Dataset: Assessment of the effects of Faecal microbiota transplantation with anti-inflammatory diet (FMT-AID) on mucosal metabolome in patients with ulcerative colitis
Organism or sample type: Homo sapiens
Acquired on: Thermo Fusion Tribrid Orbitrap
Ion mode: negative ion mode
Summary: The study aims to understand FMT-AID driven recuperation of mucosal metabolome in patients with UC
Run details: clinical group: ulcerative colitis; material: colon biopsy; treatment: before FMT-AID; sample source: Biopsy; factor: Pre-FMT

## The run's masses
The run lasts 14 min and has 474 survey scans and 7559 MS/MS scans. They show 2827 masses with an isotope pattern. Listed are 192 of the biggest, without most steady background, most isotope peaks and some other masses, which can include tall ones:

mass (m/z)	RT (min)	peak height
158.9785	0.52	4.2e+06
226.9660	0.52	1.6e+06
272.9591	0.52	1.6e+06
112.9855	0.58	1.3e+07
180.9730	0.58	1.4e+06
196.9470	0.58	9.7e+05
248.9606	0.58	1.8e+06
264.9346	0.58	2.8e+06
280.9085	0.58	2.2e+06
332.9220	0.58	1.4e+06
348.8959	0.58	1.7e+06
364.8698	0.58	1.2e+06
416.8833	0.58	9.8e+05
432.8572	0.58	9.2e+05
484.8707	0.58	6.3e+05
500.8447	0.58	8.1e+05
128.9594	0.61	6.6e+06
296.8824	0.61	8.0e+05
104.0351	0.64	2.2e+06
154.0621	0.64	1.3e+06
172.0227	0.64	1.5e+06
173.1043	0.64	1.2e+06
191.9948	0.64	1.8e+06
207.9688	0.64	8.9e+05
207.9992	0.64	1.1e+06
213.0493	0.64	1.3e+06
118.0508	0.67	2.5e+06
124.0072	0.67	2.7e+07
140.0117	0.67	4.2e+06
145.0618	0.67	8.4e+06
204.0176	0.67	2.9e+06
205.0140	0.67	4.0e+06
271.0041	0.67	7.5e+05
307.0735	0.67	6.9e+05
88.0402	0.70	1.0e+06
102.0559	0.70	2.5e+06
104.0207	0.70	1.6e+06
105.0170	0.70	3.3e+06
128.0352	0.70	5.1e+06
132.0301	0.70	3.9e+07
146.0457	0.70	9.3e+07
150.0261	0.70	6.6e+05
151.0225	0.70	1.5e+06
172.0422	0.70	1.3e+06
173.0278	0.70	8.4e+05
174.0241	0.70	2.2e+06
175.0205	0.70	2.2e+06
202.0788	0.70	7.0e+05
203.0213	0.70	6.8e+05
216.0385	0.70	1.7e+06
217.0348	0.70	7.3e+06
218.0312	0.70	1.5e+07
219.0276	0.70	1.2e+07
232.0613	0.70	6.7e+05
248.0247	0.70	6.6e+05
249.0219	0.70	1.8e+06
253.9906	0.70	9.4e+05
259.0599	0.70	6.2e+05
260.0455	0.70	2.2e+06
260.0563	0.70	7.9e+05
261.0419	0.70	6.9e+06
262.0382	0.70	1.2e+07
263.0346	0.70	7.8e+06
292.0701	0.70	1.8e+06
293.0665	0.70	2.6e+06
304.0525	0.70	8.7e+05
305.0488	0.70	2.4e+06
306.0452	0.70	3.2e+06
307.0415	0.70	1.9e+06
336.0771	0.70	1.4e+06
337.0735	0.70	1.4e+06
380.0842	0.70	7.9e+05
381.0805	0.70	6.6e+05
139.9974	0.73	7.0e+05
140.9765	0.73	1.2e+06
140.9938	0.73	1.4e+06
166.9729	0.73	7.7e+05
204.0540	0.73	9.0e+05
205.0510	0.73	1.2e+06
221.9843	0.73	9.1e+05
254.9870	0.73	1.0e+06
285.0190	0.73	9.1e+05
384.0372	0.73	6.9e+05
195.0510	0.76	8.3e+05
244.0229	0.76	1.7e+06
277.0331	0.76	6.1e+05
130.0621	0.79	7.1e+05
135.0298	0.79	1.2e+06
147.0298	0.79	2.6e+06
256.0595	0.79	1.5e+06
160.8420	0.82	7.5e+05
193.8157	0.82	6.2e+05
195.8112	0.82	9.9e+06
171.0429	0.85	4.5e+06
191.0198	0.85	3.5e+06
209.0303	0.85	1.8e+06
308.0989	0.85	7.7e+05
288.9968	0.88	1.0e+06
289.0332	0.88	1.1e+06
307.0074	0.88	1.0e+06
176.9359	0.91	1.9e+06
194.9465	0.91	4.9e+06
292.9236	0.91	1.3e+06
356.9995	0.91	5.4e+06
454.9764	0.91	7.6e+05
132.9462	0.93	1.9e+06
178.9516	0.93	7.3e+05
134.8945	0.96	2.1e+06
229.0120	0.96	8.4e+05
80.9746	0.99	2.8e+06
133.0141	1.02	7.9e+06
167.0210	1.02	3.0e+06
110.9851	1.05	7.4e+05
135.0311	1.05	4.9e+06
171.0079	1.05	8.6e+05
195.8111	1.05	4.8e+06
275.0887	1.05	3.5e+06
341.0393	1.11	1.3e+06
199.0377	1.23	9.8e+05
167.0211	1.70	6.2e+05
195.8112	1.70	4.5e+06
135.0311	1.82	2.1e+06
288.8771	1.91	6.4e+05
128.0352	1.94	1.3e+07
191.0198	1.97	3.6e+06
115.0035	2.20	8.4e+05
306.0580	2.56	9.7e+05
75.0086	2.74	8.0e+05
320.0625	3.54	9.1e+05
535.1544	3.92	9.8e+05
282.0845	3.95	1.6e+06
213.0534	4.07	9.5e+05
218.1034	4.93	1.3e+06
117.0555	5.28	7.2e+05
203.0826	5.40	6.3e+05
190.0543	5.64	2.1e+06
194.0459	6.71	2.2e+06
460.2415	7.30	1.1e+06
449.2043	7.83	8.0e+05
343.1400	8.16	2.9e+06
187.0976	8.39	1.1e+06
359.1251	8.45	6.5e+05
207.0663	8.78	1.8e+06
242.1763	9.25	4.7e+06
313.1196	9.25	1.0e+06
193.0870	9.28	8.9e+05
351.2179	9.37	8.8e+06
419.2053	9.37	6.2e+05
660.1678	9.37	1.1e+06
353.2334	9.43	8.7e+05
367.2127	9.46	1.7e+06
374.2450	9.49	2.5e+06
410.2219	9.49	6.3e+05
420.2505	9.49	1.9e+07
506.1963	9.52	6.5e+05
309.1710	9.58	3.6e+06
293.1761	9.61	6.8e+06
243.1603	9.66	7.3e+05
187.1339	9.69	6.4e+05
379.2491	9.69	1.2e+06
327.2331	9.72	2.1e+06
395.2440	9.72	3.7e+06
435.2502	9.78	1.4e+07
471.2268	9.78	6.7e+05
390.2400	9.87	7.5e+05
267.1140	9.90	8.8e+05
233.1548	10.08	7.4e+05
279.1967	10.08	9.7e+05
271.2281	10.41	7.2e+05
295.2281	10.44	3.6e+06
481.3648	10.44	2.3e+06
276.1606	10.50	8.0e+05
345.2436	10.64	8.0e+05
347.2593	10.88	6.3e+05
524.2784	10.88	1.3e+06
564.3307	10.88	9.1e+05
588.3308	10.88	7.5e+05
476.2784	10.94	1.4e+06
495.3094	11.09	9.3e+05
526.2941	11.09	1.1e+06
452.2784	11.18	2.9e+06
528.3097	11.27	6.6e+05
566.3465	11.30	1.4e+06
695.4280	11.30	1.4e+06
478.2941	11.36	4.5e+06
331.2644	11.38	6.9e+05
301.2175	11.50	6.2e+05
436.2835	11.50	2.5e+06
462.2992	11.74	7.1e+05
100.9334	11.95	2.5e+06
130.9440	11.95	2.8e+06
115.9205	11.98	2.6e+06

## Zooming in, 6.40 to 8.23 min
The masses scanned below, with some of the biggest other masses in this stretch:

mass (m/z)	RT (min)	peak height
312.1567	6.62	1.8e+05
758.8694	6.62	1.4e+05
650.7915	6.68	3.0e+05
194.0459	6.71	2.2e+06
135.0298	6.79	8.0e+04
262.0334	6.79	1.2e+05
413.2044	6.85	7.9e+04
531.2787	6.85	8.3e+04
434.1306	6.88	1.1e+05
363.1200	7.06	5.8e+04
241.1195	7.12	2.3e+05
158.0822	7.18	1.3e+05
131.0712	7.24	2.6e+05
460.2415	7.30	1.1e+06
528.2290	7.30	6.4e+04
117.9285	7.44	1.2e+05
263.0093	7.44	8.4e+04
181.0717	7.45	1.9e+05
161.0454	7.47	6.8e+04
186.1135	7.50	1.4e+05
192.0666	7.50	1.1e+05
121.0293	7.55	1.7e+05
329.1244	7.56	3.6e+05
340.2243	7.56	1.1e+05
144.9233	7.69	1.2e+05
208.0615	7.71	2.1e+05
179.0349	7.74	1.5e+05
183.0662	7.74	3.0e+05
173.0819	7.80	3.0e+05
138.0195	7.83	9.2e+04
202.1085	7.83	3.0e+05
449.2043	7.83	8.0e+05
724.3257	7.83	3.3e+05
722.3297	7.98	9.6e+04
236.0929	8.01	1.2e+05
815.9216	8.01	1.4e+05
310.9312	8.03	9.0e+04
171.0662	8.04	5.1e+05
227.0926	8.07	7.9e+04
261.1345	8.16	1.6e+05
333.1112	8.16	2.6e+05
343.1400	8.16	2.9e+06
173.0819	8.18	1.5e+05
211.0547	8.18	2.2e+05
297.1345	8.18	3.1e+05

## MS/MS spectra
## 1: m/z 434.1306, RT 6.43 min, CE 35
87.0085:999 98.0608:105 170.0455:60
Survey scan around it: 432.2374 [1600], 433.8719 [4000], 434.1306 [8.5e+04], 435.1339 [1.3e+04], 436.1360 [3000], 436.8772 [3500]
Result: Tentative composition C17H24NO12-.
Chance of each structure for C17H25NO12 [M-H]-: CC(=O)NC1C(O)CC(O)(C(=O)O)OC1C(OC(C)=O)C(COC(C)=O)OC(C)=O 33%; something else 67%
Peak formulas, by exact mass: 170.0455 C7H8NO4-; 98.0608 C5H8NO-; 87.0085 C3H3O3-

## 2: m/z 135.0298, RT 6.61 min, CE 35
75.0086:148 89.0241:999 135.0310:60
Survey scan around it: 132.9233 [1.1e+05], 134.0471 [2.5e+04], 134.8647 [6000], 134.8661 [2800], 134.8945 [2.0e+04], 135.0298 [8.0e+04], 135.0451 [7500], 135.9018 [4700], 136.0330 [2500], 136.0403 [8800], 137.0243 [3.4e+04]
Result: Composition C4H7O5-; not identified further.
Peak formulas, by exact mass: 135.0310 C4H7O5- (precursor); 89.0241 C3H5O3- loss of CH2O2; 75.0086 C2H3O3- loss of C2H4O2

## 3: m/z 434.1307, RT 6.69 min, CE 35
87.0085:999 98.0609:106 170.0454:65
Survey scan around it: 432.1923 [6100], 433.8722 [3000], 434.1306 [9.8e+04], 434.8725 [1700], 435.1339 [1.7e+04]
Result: Tentative composition C17H24NO12-.
Chance of each structure for C17H25NO12 [M-H]-: CC(=O)NC1C(O)CC(O)(C(=O)O)OC1C(OC(C)=O)C(COC(C)=O)OC(C)=O 33%; something else 67%
Peak formulas, by exact mass: 170.0454 C7H8NO4-; 98.0609 C5H8NO-; 87.0085 C3H3O3-

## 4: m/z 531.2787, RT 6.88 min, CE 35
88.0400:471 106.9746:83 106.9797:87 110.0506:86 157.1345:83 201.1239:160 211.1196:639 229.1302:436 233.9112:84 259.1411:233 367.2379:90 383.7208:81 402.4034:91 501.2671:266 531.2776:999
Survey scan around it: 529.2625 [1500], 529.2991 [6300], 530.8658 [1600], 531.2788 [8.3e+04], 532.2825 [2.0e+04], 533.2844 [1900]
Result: C22H39N6O9-; most likely C22H40N6O9 as [M-H]-. No structure assigned.
Peak formulas, by exact mass: 531.2776 C22H39N6O9- (precursor); 501.2671 C21H37N6O8- loss of CH2O; 367.2379 C21H29N5O-•; 259.1411 C10H19N4O4-; 229.1302 C9H17N4O3-; 211.1196 C9H15N4O2-; 201.1239 C9H17N2O3-; 157.1345 C8H17N2O-; 88.0400 C3H6NO2-

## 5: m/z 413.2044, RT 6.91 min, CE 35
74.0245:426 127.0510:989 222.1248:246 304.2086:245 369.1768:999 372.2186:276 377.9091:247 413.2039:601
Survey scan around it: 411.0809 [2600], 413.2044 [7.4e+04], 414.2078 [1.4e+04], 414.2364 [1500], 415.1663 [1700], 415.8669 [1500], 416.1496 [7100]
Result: C18H29N4O7-; most likely C18H30N4O7 as [M-H]-. No structure assigned. Class: Polypeptides. This scan alone may not settle the call.
Peak formulas, by exact mass: 413.2039 C18H29N4O7- (precursor); 369.1768 C16H25N4O6- loss of C2H4O; 222.1248 C11H16N3O2-; 127.0510 C5H7N2O2-; 74.0245 C2H4NO2-

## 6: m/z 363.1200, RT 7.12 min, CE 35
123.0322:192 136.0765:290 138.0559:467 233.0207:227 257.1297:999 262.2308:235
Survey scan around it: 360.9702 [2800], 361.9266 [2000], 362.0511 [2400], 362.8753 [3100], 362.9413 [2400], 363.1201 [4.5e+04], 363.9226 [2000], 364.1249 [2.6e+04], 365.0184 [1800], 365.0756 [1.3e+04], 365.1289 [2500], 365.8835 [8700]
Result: No confident formula. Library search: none.

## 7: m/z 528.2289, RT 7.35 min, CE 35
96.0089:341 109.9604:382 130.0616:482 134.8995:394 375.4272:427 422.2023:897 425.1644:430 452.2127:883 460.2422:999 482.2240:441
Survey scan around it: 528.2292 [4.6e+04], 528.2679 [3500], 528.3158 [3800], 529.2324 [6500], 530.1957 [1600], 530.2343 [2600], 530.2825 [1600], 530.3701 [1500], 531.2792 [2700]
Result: Tentative composition C20H35N5NaO10-. Another ion of the same compound would help confirm this.
Peak formulas, by exact mass: 452.2127 C18H31N5NaO7- loss of C2H4O3; 425.1644 C16H26N4NaO8-; 130.0616 C4H8N3O2-; 96.0089 C4H2NO2-

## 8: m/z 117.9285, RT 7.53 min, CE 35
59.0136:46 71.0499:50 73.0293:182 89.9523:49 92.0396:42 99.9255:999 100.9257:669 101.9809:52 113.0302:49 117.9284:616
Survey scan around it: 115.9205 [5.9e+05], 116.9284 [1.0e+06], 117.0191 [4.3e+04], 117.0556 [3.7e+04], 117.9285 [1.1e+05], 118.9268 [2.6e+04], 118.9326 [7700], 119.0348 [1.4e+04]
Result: Reads as inorganic or metal-containing ion.

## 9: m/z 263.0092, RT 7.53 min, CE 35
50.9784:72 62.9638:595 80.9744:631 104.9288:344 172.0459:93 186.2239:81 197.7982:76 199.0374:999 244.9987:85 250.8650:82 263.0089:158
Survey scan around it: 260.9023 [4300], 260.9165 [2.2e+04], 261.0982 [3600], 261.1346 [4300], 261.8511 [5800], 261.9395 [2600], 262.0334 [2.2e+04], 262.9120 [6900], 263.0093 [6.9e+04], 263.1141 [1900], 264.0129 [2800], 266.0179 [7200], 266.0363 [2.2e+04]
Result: Tentative composition C5H13O8P2-.

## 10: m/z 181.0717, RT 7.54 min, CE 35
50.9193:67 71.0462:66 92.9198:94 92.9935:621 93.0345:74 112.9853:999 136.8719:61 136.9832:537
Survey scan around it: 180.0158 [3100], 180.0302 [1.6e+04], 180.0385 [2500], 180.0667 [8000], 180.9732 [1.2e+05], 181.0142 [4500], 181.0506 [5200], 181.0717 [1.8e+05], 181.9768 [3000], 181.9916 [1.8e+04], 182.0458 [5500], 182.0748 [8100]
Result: Tentative composition C6H13O6-. Much of the strong signal is not assigned to this ion.

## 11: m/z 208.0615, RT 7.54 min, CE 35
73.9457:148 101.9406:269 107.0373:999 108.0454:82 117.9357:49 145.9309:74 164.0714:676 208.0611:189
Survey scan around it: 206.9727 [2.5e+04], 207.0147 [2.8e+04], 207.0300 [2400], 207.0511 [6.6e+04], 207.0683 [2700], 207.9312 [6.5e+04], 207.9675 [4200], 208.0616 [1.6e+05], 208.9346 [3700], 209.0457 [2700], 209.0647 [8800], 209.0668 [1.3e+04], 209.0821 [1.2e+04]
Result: Tentative composition C10H10NO4-. This scan alone may not settle the call.
Peak formulas, by exact mass: 208.0611 C10H10NO4- (precursor); 164.0714 C9H10NO2- loss of CO2; 108.0454 C6H6NO-; 107.0373 C6H5NO-•

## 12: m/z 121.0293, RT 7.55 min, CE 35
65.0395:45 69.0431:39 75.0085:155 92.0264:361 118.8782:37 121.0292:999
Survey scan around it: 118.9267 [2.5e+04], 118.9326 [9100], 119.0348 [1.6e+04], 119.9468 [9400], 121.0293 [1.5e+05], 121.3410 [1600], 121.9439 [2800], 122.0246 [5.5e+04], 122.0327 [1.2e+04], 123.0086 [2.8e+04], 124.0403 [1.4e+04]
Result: [M-H]- of C7H6O2; a weak lead is 3-Hydroxybenzaldehyde, O=Cc1cccc(O)c1 or something close to it.
Chance of each structure for C7H6O2 [M-H]-: 3-Hydroxybenzaldehyde, O=Cc1cccc(O)c1 37%; 4-hydroxybenzaldehyde, O=Cc1ccc(O)cc1 29%; 3-(hydroxymethylidene)cyclopenta-1,4-diene-1-carbaldehyde, O=CC1=CC(=CO)C=C1 3%; something else 31%
Peak formulas, by exact mass: 121.0292 C7H5O2- (precursor); 92.0264 C6H4O-•; 65.0395 C5H5- loss of C2O2

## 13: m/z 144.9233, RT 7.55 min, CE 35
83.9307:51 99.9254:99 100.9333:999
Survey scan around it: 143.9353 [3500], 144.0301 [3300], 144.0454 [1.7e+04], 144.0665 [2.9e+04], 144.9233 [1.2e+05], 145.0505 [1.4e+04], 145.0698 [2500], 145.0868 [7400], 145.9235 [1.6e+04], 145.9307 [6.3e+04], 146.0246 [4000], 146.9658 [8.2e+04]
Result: Reads as inorganic or metal-containing ion.

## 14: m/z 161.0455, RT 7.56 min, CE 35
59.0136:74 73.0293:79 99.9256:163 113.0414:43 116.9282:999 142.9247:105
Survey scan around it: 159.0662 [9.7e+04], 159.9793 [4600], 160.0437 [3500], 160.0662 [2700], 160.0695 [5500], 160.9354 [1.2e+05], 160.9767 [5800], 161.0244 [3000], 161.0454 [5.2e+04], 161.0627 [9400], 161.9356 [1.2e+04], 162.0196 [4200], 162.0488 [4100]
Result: Reads as inorganic or metal-containing ion. The spectrum may be mixed.

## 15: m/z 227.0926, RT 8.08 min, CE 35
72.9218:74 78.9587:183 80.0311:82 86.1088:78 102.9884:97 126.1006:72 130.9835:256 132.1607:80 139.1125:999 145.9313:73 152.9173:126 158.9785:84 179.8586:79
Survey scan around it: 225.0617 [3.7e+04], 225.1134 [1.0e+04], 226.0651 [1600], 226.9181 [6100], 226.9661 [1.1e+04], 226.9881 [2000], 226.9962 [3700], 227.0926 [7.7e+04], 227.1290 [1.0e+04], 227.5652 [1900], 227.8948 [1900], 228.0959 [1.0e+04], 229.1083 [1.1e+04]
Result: C11H15O5-; most likely C11H16O5 as [M-H]-. No structure assigned.
Peak formulas, by exact mass: 139.1125 C9H15O- loss of C2O4

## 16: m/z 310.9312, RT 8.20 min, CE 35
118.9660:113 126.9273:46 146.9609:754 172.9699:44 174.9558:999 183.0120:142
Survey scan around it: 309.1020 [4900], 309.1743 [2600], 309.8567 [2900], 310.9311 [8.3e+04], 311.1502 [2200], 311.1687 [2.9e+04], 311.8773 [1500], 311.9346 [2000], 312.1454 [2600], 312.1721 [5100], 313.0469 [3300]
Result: Reads as inorganic or metal-containing ion.

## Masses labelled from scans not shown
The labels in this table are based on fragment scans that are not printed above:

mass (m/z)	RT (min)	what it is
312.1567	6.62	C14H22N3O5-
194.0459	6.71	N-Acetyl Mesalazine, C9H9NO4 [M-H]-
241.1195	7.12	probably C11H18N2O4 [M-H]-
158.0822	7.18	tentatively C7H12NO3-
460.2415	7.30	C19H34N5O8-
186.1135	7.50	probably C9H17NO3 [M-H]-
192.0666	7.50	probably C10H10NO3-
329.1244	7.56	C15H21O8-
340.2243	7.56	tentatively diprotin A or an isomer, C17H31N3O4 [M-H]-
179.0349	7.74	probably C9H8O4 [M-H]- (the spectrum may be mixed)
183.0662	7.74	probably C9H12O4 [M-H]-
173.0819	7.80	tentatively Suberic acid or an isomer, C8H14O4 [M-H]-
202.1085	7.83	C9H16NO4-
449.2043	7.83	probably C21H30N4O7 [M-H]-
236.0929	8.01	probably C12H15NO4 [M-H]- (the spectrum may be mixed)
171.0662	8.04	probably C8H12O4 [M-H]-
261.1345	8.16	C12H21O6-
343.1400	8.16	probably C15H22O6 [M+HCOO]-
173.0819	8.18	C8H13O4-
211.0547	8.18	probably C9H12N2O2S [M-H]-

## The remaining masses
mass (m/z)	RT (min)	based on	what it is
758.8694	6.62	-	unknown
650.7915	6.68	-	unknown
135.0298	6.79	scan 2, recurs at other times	C4H7O5- (perhaps background, or a peak's tail)
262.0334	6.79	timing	probably [M-H+HCOONa]- of the molecule that gives 194.0459 (N-Acetyl Mesalazine)
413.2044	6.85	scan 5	probably C18H30N4O7 [M-H]-
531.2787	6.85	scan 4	probably C22H40N6O9 [M-H]-
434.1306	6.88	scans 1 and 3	tentatively C17H24NO12-
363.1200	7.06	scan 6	unknown
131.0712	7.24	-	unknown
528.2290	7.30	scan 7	tentatively C20H35N5NaO10-
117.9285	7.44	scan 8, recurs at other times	probably an inorganic or metal-containing ion (perhaps background, or a peak's tail)
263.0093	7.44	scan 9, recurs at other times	tentatively C5H13O8P2- (perhaps background, or a peak's tail)
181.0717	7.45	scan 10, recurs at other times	tentatively C6H13O6- (the spectrum may be mixed) (perhaps background, or a peak's tail)
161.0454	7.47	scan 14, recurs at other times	probably an inorganic or metal-containing ion (perhaps background, or a peak's tail)
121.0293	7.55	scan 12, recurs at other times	tentatively 3-Hydroxybenzaldehyde or an isomer, C7H6O2 [M-H]- (perhaps background, or a peak's tail)
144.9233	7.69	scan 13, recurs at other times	probably an inorganic or metal-containing ion (perhaps background, or a peak's tail)
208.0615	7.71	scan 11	tentatively C10H10NO4-
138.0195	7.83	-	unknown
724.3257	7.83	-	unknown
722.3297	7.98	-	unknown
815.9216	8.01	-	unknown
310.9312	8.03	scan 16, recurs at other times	probably an inorganic or metal-containing ion (perhaps background, or a peak's tail)
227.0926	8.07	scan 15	probably C11H16O5 [M-H]-
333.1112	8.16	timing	probably [M+Cl]- of the molecule that gives 343.1400 (C15H22O6)
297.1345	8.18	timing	probably [M-H]- of the molecule that gives 343.1400 (C15H22O6)

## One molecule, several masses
- At 6.71 min, 2 masses probably come from one molecule, N-Acetyl Mesalazine (C9H9NO4): 194.0459 [M-H]- and 262.0334 [M-H+HCOONa]-.
- At 8.16 min, 3 masses probably come from one molecule, C15H22O6: 343.1400 [M+HCOO]-, 297.1345 [M-H]- and 333.1112 [M+Cl]-.